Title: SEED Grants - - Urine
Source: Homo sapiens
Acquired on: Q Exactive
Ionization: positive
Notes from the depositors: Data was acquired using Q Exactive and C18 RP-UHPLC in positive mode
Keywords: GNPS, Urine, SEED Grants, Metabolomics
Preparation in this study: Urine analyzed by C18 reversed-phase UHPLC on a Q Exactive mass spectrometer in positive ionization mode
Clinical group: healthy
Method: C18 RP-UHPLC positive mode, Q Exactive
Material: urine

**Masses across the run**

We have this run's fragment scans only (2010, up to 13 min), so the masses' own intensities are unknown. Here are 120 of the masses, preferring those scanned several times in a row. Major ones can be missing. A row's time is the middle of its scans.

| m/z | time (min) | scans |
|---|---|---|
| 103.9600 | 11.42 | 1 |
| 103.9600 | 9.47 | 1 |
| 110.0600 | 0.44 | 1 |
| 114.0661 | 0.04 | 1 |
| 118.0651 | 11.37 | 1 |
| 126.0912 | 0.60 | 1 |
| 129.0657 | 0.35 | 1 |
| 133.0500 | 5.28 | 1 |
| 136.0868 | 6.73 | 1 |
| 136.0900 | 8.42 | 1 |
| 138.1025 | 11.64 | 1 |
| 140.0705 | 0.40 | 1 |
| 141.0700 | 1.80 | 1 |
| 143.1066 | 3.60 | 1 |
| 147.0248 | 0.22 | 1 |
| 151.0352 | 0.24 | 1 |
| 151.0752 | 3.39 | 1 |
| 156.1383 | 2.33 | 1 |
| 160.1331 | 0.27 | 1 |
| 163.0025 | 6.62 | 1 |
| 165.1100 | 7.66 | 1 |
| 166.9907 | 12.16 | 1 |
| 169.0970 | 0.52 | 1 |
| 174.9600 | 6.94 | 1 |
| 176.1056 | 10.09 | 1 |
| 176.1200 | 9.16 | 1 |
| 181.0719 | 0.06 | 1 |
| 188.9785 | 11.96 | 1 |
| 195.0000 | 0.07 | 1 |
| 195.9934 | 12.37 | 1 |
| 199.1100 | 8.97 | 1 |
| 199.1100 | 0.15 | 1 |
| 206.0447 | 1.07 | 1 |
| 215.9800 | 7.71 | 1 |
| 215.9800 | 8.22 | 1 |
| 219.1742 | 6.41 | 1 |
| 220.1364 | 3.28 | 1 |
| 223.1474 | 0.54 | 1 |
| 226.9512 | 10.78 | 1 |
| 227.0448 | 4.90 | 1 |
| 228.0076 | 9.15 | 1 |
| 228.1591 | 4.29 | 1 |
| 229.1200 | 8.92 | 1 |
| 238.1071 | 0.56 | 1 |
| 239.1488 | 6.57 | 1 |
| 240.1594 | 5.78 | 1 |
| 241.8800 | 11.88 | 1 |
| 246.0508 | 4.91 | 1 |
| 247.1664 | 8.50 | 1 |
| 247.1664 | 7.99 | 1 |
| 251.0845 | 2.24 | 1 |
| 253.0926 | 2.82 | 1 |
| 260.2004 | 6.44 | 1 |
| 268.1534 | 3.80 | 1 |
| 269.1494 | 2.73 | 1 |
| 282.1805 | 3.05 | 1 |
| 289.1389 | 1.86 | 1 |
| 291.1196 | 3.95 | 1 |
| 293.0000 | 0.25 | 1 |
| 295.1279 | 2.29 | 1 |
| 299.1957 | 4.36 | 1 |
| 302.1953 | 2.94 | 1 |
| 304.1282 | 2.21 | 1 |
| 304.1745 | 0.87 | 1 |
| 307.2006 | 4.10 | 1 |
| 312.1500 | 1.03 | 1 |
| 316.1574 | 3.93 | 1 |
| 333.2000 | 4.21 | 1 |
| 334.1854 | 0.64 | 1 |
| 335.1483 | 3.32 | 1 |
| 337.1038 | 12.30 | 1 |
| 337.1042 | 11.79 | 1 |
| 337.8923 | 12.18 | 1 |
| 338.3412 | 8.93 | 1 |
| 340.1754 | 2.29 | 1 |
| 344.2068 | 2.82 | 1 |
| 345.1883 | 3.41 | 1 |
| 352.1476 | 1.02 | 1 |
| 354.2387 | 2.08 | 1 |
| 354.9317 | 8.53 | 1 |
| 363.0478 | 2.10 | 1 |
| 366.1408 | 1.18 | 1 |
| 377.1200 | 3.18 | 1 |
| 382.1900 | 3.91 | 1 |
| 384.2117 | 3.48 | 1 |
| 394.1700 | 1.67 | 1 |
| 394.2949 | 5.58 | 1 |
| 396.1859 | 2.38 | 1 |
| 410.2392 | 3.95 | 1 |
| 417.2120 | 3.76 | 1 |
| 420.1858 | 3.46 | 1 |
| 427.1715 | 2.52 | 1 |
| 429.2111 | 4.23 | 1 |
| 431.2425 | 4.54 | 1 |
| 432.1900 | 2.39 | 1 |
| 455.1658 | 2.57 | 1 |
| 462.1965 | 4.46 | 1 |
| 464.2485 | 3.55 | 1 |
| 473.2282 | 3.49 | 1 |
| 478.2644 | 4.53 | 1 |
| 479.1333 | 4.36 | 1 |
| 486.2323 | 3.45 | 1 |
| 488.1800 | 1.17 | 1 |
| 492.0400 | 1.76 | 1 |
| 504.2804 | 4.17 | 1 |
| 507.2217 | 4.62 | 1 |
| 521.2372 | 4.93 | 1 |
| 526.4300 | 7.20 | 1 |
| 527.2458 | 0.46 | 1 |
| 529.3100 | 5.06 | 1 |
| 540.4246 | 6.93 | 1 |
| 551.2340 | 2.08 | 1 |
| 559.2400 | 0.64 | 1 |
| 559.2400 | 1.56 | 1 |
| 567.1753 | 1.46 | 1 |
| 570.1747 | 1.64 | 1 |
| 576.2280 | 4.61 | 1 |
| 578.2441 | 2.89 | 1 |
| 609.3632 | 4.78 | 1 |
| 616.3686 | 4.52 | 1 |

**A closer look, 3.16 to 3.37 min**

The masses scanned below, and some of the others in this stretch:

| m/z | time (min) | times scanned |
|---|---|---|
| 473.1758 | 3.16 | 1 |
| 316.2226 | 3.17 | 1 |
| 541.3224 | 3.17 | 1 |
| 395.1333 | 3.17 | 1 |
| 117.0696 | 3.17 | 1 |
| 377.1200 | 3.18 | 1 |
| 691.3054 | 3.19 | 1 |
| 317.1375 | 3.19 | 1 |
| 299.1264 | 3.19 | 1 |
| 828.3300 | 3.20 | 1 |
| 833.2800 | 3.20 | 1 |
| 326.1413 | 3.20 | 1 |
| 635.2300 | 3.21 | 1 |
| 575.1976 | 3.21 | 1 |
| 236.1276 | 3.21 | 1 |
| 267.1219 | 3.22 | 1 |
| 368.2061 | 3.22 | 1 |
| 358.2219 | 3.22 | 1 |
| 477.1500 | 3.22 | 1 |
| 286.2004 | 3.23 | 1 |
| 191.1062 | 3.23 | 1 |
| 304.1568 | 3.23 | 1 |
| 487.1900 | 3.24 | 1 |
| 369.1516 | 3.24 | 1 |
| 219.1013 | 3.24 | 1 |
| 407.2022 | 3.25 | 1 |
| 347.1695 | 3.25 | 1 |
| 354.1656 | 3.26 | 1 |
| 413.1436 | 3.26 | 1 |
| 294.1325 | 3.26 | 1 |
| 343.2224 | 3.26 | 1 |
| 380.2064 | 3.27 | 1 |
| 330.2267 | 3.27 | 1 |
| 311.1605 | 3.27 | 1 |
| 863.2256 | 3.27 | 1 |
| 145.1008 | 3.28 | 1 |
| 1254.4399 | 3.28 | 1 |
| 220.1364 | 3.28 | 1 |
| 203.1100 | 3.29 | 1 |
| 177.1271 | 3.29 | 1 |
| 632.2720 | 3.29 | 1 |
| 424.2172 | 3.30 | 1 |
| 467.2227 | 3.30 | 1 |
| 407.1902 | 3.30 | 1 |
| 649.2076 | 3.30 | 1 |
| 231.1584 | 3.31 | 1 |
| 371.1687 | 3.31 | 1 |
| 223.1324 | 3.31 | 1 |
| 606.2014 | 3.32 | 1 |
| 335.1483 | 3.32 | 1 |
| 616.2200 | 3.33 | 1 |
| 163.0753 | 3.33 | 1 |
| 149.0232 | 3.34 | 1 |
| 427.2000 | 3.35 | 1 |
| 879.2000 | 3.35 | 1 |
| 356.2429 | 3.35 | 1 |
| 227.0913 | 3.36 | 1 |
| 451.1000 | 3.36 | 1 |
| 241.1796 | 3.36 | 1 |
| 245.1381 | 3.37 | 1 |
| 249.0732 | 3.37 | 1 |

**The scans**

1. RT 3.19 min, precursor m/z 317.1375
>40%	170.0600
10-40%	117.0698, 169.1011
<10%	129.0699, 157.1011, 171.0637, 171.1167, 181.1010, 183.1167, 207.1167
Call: Composition C18H21O5+; not identified further. Much of the strong signal is not assigned to this ion.

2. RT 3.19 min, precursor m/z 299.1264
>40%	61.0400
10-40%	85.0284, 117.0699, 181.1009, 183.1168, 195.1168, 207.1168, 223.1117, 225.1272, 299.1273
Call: Best ion formula, uncertain: C18H19O4+. (p = 0.58).
Peaks:
  m/z 85.0284 C4H5O2+
  m/z 117.0699 C9H9+ (C9H10O4 lost)
  m/z 181.1009 C14H13+ (C4H6O4 lost)
  m/z 183.1168 C14H15+ (C4H4O4 lost)
  m/z 195.1168 C15H15+ (C3H4O4 lost)
  m/z 207.1168 C16H15+ (C2H4O4 lost)
  m/z 223.1117 C16H15O+ (C2H4O3 lost)
  m/z 225.1272 C16H17O+ (C2H2O3 lost)
  m/z 299.1273 precursor

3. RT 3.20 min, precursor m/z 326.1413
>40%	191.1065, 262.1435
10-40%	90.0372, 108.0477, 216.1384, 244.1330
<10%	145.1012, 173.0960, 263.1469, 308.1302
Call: Candidate ion formulas, none certain: C16H24NO4S+, score 0.90. Top candidate: [M+H]+ of C16H23NO4S. Assuming C16H24NO4S+: fragment formulas: 308.1302 C16H22NO3S+, 262.1435 C15H20NO3+, 244.1330 C15H18NO2+, 216.1384 C14H18NO+, 191.1065 C12H15O2+, 173.0960 C12H13O+, 145.1012 C11H13+, 108.0477 C3H10NOS+, 90.0372 C3H8NS+.

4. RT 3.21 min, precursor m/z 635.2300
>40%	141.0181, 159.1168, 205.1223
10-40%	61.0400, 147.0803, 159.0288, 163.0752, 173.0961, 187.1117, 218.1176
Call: By mass alone: 159.1168 C12H15+. Candidate ion formulas, none certain: C26H39N2O16+, score 0.23.

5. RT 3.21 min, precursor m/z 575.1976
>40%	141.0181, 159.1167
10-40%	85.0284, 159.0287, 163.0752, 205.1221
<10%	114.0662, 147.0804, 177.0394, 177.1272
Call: Ion C25H35O15+, likely [M+H]+ of C25H34O15; structure open. (p = 0.98).
Peaks:
  m/z 85.0284 C4H5O2+
  m/z 141.0181 C6H5O4+
  m/z 147.0804 C10H11O+
  m/z 159.0287 C6H7O5+
  m/z 159.1167 C12H15+
  m/z 163.0752 C10H11O2+
  m/z 177.0394 C6H9O6+
  m/z 177.1272 C12H17O+
  m/z 205.1221 C13H17O2+

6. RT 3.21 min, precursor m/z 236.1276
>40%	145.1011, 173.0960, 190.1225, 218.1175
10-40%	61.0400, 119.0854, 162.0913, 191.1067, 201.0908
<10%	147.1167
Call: Ion C13H18NO3+, likely [M+H]+ of C13H17NO3; structure open. (p = 0.99).
Peaks:
  m/z 119.0854 C9H11+ (C4H7NO3 lost)
  m/z 145.1011 C11H13+ (C2H5NO3 lost)
  m/z 147.1167 C11H15+ (C2H3NO3 lost)
  m/z 162.0913 C10H12NO+ (C3H6O2 lost)
  m/z 173.0960 C12H13O+ (CH5NO2 lost)
  m/z 190.1225 C12H16NO+ (CH2O2 lost)
  m/z 191.1067 C12H15O2+ (CH3NO lost)
  m/z 201.0908 C13H13O2+ (H2O + NH3 lost)
  m/z 218.1175 C13H16NO2+ (H2O lost)

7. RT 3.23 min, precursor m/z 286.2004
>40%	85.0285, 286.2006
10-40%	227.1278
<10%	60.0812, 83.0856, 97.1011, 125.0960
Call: Composition C15H28NO4+; not identified further. (p = 1.00). Likely class: Fatty Acyls.
Peaks:
  m/z 60.0812 C3H10N+
  m/z 85.0285 C4H5O2+
  m/z 97.1011 C7H13+ (C8H15NO4 lost)
  m/z 125.0960 C8H13O+ (C7H15NO3 lost)
  m/z 227.1278 C12H19O4+ (C3H9N lost)
  m/z 286.2006 precursor

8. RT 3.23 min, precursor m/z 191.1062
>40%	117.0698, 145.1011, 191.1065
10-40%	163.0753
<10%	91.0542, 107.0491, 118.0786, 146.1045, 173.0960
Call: Composition C12H15O2+; not identified further. Possibly formed in the source. (p = 1.00).
Peaks:
  m/z 91.0542 C7H7+ (C5H8O2 lost)
  m/z 107.0491 C7H7O+ (C5H8O lost)
  m/z 117.0698 C9H9+ (C3H6O2 lost)
  m/z 145.1011 C11H13+ (CH2O2 lost)
  m/z 163.0753 C10H11O2+ (C2H4 lost)
  m/z 173.0960 C12H13O+ (H2O lost)
  m/z 191.1065 precursor

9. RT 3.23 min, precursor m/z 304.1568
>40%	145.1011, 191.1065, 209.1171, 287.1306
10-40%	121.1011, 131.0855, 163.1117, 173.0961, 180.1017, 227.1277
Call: Precursor ion composition C14H26NO4S+; no structure assigned.
Peaks:
  m/z 121.1011 C9H13+ (C5H13NO4S lost)
  m/z 131.0855 C10H11+
  m/z 145.1011 C11H13+
  m/z 163.1117 C11H15O+
  m/z 173.0961 C12H13O+
  m/z 180.1017 C10H14NO2+
  m/z 191.1065 C12H15O2+
  m/z 209.1171 C12H17O3+
  m/z 227.1277 C12H19O4+ (C2H7NS lost)
  m/z 287.1306 C14H23O4S+ (NH3 lost)

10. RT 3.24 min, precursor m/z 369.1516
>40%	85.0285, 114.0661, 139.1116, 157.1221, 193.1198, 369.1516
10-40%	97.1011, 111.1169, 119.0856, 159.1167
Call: Ion C16H26NaO8+, likely [M+Na]+ of C16H26O8; structure open. (p = 0.91).
Peaks:
  m/z 85.0285 C4H5O2+
  m/z 97.1011 C7H13+
  m/z 111.1169 C8H15+
  m/z 119.0856 C9H11+
  m/z 139.1116 C9H15O+
  m/z 157.1221 C9H17O2+
  m/z 159.1167 C12H15+
  m/z 193.1198 C10H18NaO2+ (C6H8O6 lost)
  m/z 369.1516 precursor

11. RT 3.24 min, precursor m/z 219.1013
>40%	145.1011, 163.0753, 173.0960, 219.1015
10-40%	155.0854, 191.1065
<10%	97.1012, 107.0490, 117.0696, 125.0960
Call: Composition C13H15O3+; not identified further. (p = 1.00). Likely class: Phenylpropanoic acids.
Peaks:
  m/z 107.0490 C7H7O+ (C6H8O2 lost)
  m/z 117.0696 C9H9+ (C4H6O3 lost)
  m/z 145.1011 C11H13+ (C2H2O3 lost)
  m/z 155.0854 C12H11+ (CH2O2 + H2O lost)
  m/z 163.0753 C10H11O2+ (C3H4O lost)
  m/z 173.0960 C12H13O+ (CH2O2 lost)
  m/z 191.1065 C12H15O2+ (CO lost)
  m/z 219.1015 precursor

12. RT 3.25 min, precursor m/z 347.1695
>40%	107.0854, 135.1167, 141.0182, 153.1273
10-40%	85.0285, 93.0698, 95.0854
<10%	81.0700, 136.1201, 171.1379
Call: Appears at about the same time as scan 10, and together they fit one molecule, C16H26O8, as [M+Na]+ there and [M+H]+ here. The ion is then C16H27O8+.
Peaks:
  m/z 81.0700 C6H9+
  m/z 85.0285 C4H5O2+
  m/z 93.0698 C7H9+
  m/z 95.0854 C7H11+
  m/z 107.0854 C8H11+
  m/z 135.1167 C10H15+
  m/z 141.0182 C6H5O4+
  m/z 153.1273 C10H17O+ (C6H10O7 lost)
  m/z 171.1379 C10H19O2+ (C6H8O6 lost)

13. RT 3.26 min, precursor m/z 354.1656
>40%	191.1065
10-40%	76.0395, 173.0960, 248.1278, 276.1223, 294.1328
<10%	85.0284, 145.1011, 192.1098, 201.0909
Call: Best ion formula, uncertain: C16H24N3O6+. (p = 0.51).
Peaks:
  m/z 76.0395 C2H6NO2+
  m/z 85.0284 C4H5O2+
  m/z 145.1011 C11H13+
  m/z 173.0960 C12H13O+ (C4H11N3O5 lost)
  m/z 191.1065 C12H15O2+ (C4H9N3O4 lost)
  m/z 201.0909 C13H13O2+ (C3H11N3O4 lost)
  m/z 248.1278 C14H18NO3+ (C2H6N2O3 lost)
  m/z 276.1223 C15H18NO4+ (CH6N2O2 lost)
  m/z 294.1328 C15H20NO5+ (CH4N2O lost)

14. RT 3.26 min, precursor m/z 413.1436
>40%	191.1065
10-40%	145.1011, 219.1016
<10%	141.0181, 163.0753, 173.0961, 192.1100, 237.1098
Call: Best ion formula, uncertain: C19H25O10+. (p = 0.67).
Structure candidates for C19H24O10 [M+H]+, most likely first:
  0.11 CC(Cc1ccc(C(C)C(=O)OC2OC(C(=O)O)C(O)C(O)C2O)cc1)C(=O)O
  0.89 other
Peaks:
  m/z 141.0181 C6H5O4+
  m/z 145.1011 C11H13+
  m/z 173.0961 C12H13O+
  m/z 191.1065 C12H15O2+
  m/z 219.1016 C13H15O3+ (C6H10O7 lost)

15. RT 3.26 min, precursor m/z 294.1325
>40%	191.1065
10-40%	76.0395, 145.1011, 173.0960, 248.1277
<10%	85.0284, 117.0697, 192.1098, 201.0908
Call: Ion C15H20NO5+, likely [M+H]+ of C15H19NO5; structure open. (p = 0.99). Likely class: Carboxylic acids and derivatives.
Structure candidates for C15H19NO5 [M+H]+, most likely first:
  0.11 CC(Cc1ccc(C(C)C(=O)NCC(=O)O)cc1)C(=O)O (in silico)
  0.89 other
Peaks:
  m/z 76.0395 C2H6NO2+
  m/z 85.0284 C4H5O2+
  m/z 117.0697 C9H9+ (C6H11NO5 lost)
  m/z 145.1011 C11H13+ (C4H7NO5 lost)
  m/z 173.0960 C12H13O+ (C3H7NO4 lost)
  m/z 191.1065 C12H15O2+ (C3H5NO3 lost)
  m/z 201.0908 C13H13O2+ (C2H7NO3 lost)
  m/z 248.1277 C14H18NO3+ (CH2O2 lost)

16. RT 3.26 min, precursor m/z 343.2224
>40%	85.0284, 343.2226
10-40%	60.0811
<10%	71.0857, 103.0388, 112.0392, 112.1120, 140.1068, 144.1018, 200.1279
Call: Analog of CAR 8:1; mass difference +57.0215, +C2H3NO. 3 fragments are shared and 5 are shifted. Formula C17H30N2O5, [M+H]+. The formula is firmer than the structure.
Peaks:
  m/z 60.0811 C3H10N+
  m/z 85.0284 C4H5O2+
  m/z 112.0392 C5H6NO2+
  m/z 144.1018 C7H14NO2+ (C10H17NO3 lost)
  m/z 200.1279 C10H18NO3+ (C7H13NO2 lost)
  m/z 343.2226 precursor

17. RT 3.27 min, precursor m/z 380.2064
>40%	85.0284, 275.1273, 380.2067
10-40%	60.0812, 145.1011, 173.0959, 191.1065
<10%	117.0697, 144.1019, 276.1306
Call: Ion C20H30NO6+, likely [M+H]+ of C20H29NO6; structure open. (p = 0.97). Likely class: Fatty Acyls.
Structure candidates for C20H29NO6 [M+H]+, most likely first:
  0.12 CC(Cc1ccc(C(C)C(=O)O)cc1)C(=O)OC(CC(=O)[O-])C[N+](C)(C)C (in silico)
  0.06 CC(Cc1ccc(C(C)C(=O)OC(CC(=O)[O-])C[N+](C)(C)C)cc1)C(=O)O (in silico)
  0.82 other
Peaks:
  m/z 60.0812 C3H10N+
  m/z 85.0284 C4H5O2+
  m/z 144.1019 C7H14NO2+
  m/z 145.1011 C11H13+
  m/z 173.0959 C12H13O+
  m/z 191.1065 C12H15O2+ (C8H15NO4 lost)
  m/z 275.1273 C16H19O4+ (C4H11NO2 lost)
  m/z 380.2067 precursor

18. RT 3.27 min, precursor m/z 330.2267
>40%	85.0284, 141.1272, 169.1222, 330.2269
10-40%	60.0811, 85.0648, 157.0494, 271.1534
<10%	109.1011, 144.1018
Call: Level 3: CAR 10:1;O | C17H31NO5 | [M+H]+. Only the carbons, unsaturation and extra oxygens of the chain are known.
Peaks:
  m/z 60.0811 C3H10N+
  m/z 85.0284 C4H5O2+
  m/z 85.0648 C5H9O+
  m/z 109.1011 C8H13+
  m/z 141.1272 C9H17O+ (C8H15NO4 lost)
  m/z 144.1018 C7H14NO2+ (C10H18O3 lost)
  m/z 157.0494 C7H9O4+ (C10H23NO lost)
  m/z 169.1222 C10H17O2+ (C7H15NO3 lost)
  m/z 271.1534 C14H23O5+ (C3H9N lost)
  m/z 330.2269 precursor

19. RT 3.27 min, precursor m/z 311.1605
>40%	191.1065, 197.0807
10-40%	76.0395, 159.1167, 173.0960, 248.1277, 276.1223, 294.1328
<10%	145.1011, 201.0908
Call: Ion C15H23N2O5+, likely [M+NH4]+ of C15H19NO5; structure open. (p = 1.00). Likely class: Carboxylic acids and derivatives.
Peaks:
  m/z 76.0395 C2H6NO2+
  m/z 145.1011 C11H13+ (C4H10N2O5 lost)
  m/z 159.1167 C12H15+ (C3H8N2O5 lost)
  m/z 173.0960 C12H13O+ (C3H10N2O4 lost)
  m/z 191.1065 C12H15O2+ (C3H8N2O3 lost)
  m/z 197.0807 C10H13O4+ (C5H10N2O lost)
  m/z 201.0908 C13H13O2+
  m/z 248.1277 C14H18NO3+ (CH5NO2 lost)
  m/z 276.1223 C15H18NO4+ (H2O + NH3 lost)
  m/z 294.1328 C15H20NO5+ (NH3 lost)

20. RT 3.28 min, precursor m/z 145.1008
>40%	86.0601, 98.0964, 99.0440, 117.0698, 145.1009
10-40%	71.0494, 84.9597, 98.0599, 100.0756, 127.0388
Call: Composition C11H13+; not identified further. Much of the strong signal is not assigned to this ion.

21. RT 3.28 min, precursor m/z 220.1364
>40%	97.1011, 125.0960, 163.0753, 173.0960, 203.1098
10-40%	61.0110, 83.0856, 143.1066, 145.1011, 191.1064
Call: Composition C10H22NO2S+; not identified further. (p = 0.96).
Peaks:
  m/z 61.0110 C2H5S+ (C8H17NO2 lost)
  m/z 83.0856 C6H11+ (C4H11NO2S lost)
  m/z 97.1011 C7H13+ (C3H9NO2S lost)
  m/z 125.0960 C8H13O+
  m/z 143.1066 C8H15O2+ (C2H7NS lost)
  m/z 203.1098 C10H19O2S+ (NH3 lost)

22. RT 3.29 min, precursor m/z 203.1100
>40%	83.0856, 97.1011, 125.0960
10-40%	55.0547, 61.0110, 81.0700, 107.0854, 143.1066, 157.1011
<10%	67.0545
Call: Composition C10H19O2S+; not identified further. (p = 0.98).
Peaks:
  m/z 55.0547 C4H7+ (C6H12O2S lost)
  m/z 61.0110 C2H5S+ (C8H14O2 lost)
  m/z 67.0545 C5H7+ (C5H12O2S lost)
  m/z 81.0700 C6H9+ (C4H10O2S lost)
  m/z 83.0856 C6H11+ (C4H8O2S lost)
  m/z 97.1011 C7H13+ (C3H6O2S lost)
  m/z 107.0854 C8H11+
  m/z 125.0960 C8H13O+ (C2H6OS lost)
  m/z 143.1066 C8H15O2+ (C2H4S lost)

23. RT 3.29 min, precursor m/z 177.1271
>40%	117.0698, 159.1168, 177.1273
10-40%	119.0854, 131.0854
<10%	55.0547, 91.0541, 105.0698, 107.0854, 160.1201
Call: Composition C12H17O+; not identified further. (p = 1.00).
Peaks:
  m/z 55.0547 C4H7+ (C8H10O lost)
  m/z 91.0541 C7H7+ (C5H10O lost)
  m/z 105.0698 C8H9+ (C4H8O lost)
  m/z 107.0854 C8H11+ (C4H6O lost)
  m/z 117.0698 C9H9+ (C3H8O lost)
  m/z 119.0854 C9H11+ (C3H6O lost)
  m/z 131.0854 C10H11+ (C2H6O lost)
  m/z 159.1168 C12H15+ (H2O lost)
  m/z 177.1273 precursor

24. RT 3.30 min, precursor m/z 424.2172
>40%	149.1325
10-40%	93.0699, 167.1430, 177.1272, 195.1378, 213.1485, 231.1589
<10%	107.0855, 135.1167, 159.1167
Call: Ion C18H34NO10+, likely [M+NH4]+ of C18H30O10; structure open. (p = 1.00).
Peaks:
  m/z 93.0699 C7H9+
  m/z 107.0855 C8H11+
  m/z 135.1167 C10H15+
  m/z 149.1325 C11H17+
  m/z 159.1167 C12H15+
  m/z 167.1430 C11H19O+
  m/z 177.1272 C12H17O+
  m/z 195.1378 C12H19O2+
  m/z 213.1485 C12H21O3+
  m/z 231.1589 C12H23O4+ (C6H11NO6 lost)

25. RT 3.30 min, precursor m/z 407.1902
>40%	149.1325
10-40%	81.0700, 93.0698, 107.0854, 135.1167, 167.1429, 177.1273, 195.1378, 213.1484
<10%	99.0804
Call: Comes out with scan 24, and together they fit one molecule, C18H30O10, as [M+NH4]+ there and [M+H]+ here. So this ion is probably C18H31O10+.
Peaks:
  m/z 81.0700 C6H9+
  m/z 93.0698 C7H9+
  m/z 99.0804 C6H11O+
  m/z 107.0854 C8H11+
  m/z 135.1167 C10H15+
  m/z 149.1325 C11H17+
  m/z 167.1429 C11H19O+
  m/z 177.1273 C12H17O+
  m/z 195.1378 C12H19O2+
  m/z 213.1484 C12H21O3+ (C6H10O7 lost)

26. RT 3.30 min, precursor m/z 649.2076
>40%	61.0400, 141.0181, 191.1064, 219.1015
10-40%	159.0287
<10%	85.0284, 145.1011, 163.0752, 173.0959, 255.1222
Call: By mass alone: 145.1011 C11H13+, 85.0284 C4H5O2+. Candidate ion formulas, none certain: C26H37N2O17+, score 0.42.

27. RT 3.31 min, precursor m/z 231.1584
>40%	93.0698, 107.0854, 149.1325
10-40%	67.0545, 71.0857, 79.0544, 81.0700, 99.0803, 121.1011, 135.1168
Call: Composition C12H23O4+; not identified further. (p = 1.00). Likely class: Fatty Acyls.
Peaks:
  m/z 67.0545 C5H7+ (C7H16O4 lost)
  m/z 71.0857 C5H11+ (C7H12O4 lost)
  m/z 79.0544 C6H7+
  m/z 81.0700 C6H9+ (C6H14O4 lost)
  m/z 93.0698 C7H9+
  m/z 99.0803 C6H11O+ (C6H12O3 lost)
  m/z 107.0854 C8H11+
  m/z 121.1011 C9H13+
  m/z 135.1168 C10H15+
  m/z 149.1325 C11H17+

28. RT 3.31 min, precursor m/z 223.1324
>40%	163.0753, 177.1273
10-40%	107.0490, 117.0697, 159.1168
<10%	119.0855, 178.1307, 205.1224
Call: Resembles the [M+H]+ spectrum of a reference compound (CC(O)CNC(Cc1ccccc1)C(=O)O, m/z 224.1281); the precursor differs by +CH -N. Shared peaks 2, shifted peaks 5. Likely C13H18O3, observed as [M+H]+. The scaffold is a hypothesis.
Peaks:
  m/z 107.0490 C7H7O+ (C6H12O2 lost)
  m/z 117.0697 C9H9+ (C4H10O3 lost)
  m/z 119.0855 C9H11+ (C4H8O3 lost)
  m/z 159.1168 C12H15+ (CH2O2 + H2O lost)
  m/z 177.1273 C12H17O+ (CH2O2 lost)
  m/z 205.1224 C13H17O2+ (H2O lost)

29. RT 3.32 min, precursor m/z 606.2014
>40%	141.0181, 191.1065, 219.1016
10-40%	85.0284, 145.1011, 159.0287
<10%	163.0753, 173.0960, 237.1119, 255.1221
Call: Ion C25H36NO16+, likely [M+NH4]+ of C25H32O16; structure open. (p = 1.00).
Peaks:
  m/z 85.0284 C4H5O2+
  m/z 141.0181 C6H5O4+
  m/z 145.1011 C11H13+
  m/z 159.0287 C6H7O5+
  m/z 163.0753 C10H11O2+
  m/z 173.0960 C12H13O+
  m/z 191.1065 C12H15O2+
  m/z 219.1016 C13H15O3+
  m/z 237.1119 C13H17O4+
  m/z 255.1221 C13H19O5+

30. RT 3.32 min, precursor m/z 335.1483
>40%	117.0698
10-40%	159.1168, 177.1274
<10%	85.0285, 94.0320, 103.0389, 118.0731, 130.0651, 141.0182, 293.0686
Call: Best ion formula, uncertain: C18H23O6+. (p = 0.51).
Peaks:
  m/z 85.0285 C4H5O2+
  m/z 103.0389 C4H7O3+
  m/z 117.0698 C9H9+
  m/z 141.0182 C6H5O4+ (C12H18O2 lost)
  m/z 159.1168 C12H15+ (C6H8O6 lost)
  m/z 177.1274 C12H17O+ (C6H6O5 lost)

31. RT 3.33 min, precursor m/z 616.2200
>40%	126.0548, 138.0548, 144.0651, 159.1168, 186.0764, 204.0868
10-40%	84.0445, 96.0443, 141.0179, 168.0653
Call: By mass alone: 159.1168 C12H15+, 144.0651 C6H10NO3+, 84.0445 C4H6NO+. Often a marker: 84.0445 (glutamate or glutamine fragment); isomers are possible. Candidate ion formulas, none certain: C22H38N3O17+, score 0.09.

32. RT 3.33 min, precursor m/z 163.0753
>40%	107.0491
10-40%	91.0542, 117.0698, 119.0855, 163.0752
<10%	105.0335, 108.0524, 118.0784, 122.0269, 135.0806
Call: Composition C10H11O2+; not identified further. (p = 1.00).
Peaks:
  m/z 91.0542 C7H7+ (C3H4O2 lost)
  m/z 105.0335 C7H5O+ (C3H6O lost)
  m/z 107.0491 C7H7O+ (C3H4O lost)
  m/z 117.0698 C9H9+ (CH2O2 lost)
  m/z 119.0855 C9H11+ (CO2 lost)
  m/z 135.0806 C9H11O+ (CO lost)
  m/z 163.0752 precursor

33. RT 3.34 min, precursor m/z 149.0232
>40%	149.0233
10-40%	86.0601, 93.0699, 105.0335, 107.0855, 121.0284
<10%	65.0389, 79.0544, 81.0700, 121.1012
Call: Composition C8H5O3+; not identified further.

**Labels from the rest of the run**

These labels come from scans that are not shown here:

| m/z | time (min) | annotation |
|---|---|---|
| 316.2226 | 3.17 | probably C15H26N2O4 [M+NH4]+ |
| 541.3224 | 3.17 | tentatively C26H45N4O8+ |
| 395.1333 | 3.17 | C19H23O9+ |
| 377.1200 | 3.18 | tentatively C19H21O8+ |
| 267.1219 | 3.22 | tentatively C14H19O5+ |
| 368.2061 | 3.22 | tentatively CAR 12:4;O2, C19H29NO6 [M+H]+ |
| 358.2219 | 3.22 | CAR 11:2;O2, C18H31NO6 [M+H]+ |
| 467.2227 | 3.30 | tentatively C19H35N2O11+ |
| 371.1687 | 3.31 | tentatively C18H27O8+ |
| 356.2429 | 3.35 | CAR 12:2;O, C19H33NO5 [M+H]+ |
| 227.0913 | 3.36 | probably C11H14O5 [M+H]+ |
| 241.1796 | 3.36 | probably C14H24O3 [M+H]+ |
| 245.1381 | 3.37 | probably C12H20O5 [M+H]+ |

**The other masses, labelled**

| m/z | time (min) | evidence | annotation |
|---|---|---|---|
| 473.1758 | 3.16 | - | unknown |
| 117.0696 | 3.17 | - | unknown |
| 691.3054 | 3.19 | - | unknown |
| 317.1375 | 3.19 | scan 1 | probably C18H21O5+ (the spectrum may be mixed) |
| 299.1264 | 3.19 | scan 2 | tentatively C18H19O4+ |
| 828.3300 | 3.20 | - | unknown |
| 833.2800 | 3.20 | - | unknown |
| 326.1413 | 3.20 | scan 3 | unknown |
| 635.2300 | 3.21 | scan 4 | unknown |
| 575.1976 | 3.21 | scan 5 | probably C25H34O15 [M+H]+ |
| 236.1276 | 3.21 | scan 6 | probably C13H17NO3 [M+H]+ |
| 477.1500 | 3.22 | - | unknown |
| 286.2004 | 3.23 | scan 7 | C15H28NO4+ |
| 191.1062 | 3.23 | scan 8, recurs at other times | C12H15O2+ (perhaps background, or a peak's tail) |
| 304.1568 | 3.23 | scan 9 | C14H26NO4S+ |
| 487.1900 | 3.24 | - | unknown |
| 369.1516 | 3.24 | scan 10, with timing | probably [M+Na]+ of the molecule that gives 347.1695 (C16H26O8) |
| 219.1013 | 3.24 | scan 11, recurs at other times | C13H15O3+ (perhaps background, or a peak's tail) |
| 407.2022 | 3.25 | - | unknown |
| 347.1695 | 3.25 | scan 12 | probably C16H26O8 [M+H]+ |
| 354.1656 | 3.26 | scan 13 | tentatively C16H24N3O6+ |
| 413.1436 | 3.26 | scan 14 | tentatively C19H25O10+ |
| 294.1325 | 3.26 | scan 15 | probably C15H19NO5 [M+H]+ |
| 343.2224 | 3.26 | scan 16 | probably C17H30N2O5 [M+H]+ |
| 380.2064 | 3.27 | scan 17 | probably C20H29NO6 [M+H]+ |
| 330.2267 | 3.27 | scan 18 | CAR 10:1;O, C17H31NO5 [M+H]+ |
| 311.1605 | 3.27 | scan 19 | probably C15H19NO5 [M+NH4]+ |
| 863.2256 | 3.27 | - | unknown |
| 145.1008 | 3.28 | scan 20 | probably C11H13+ (the spectrum may be mixed) |
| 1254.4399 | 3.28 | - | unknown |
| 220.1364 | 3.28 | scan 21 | C10H22NO2S+ |
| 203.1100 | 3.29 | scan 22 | C10H19O2S+ |
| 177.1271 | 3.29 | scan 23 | C12H17O+ |
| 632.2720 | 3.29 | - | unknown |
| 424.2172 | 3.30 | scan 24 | probably C18H30O10 [M+NH4]+ |
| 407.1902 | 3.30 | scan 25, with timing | probably [M+H]+ of the molecule that gives 424.2172 (C18H30O10) |
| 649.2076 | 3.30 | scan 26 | unknown |
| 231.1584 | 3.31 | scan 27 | C12H23O4+ |
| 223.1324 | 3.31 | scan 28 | probably C13H18O3 [M+H]+ |
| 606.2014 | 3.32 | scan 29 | probably C25H32O16 [M+NH4]+ |
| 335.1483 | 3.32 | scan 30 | tentatively C18H23O6+ |
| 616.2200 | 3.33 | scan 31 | unknown |
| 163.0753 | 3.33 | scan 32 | C10H11O2+ |
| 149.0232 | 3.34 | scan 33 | probably C8H5O3+ |
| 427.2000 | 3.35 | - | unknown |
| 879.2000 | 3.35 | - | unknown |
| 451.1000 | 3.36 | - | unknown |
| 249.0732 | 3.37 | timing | probably [M+Na]+ of the molecule that gives 227.0913 (C11H14O5) |

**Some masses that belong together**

- At 3.25 min, 2 masses probably come from one molecule, C16H26O8: 347.1695 [M+H]+ and 369.1516 [M+Na]+.
- At 3.30 min, 2 masses probably come from one molecule, C18H30O10: 424.2172 [M+NH4]+ and 407.1902 [M+H]+.
- At 3.36 min, 2 masses probably come from one molecule, C11H14O5: 227.0913 [M+H]+ and 249.0732 [M+Na]+.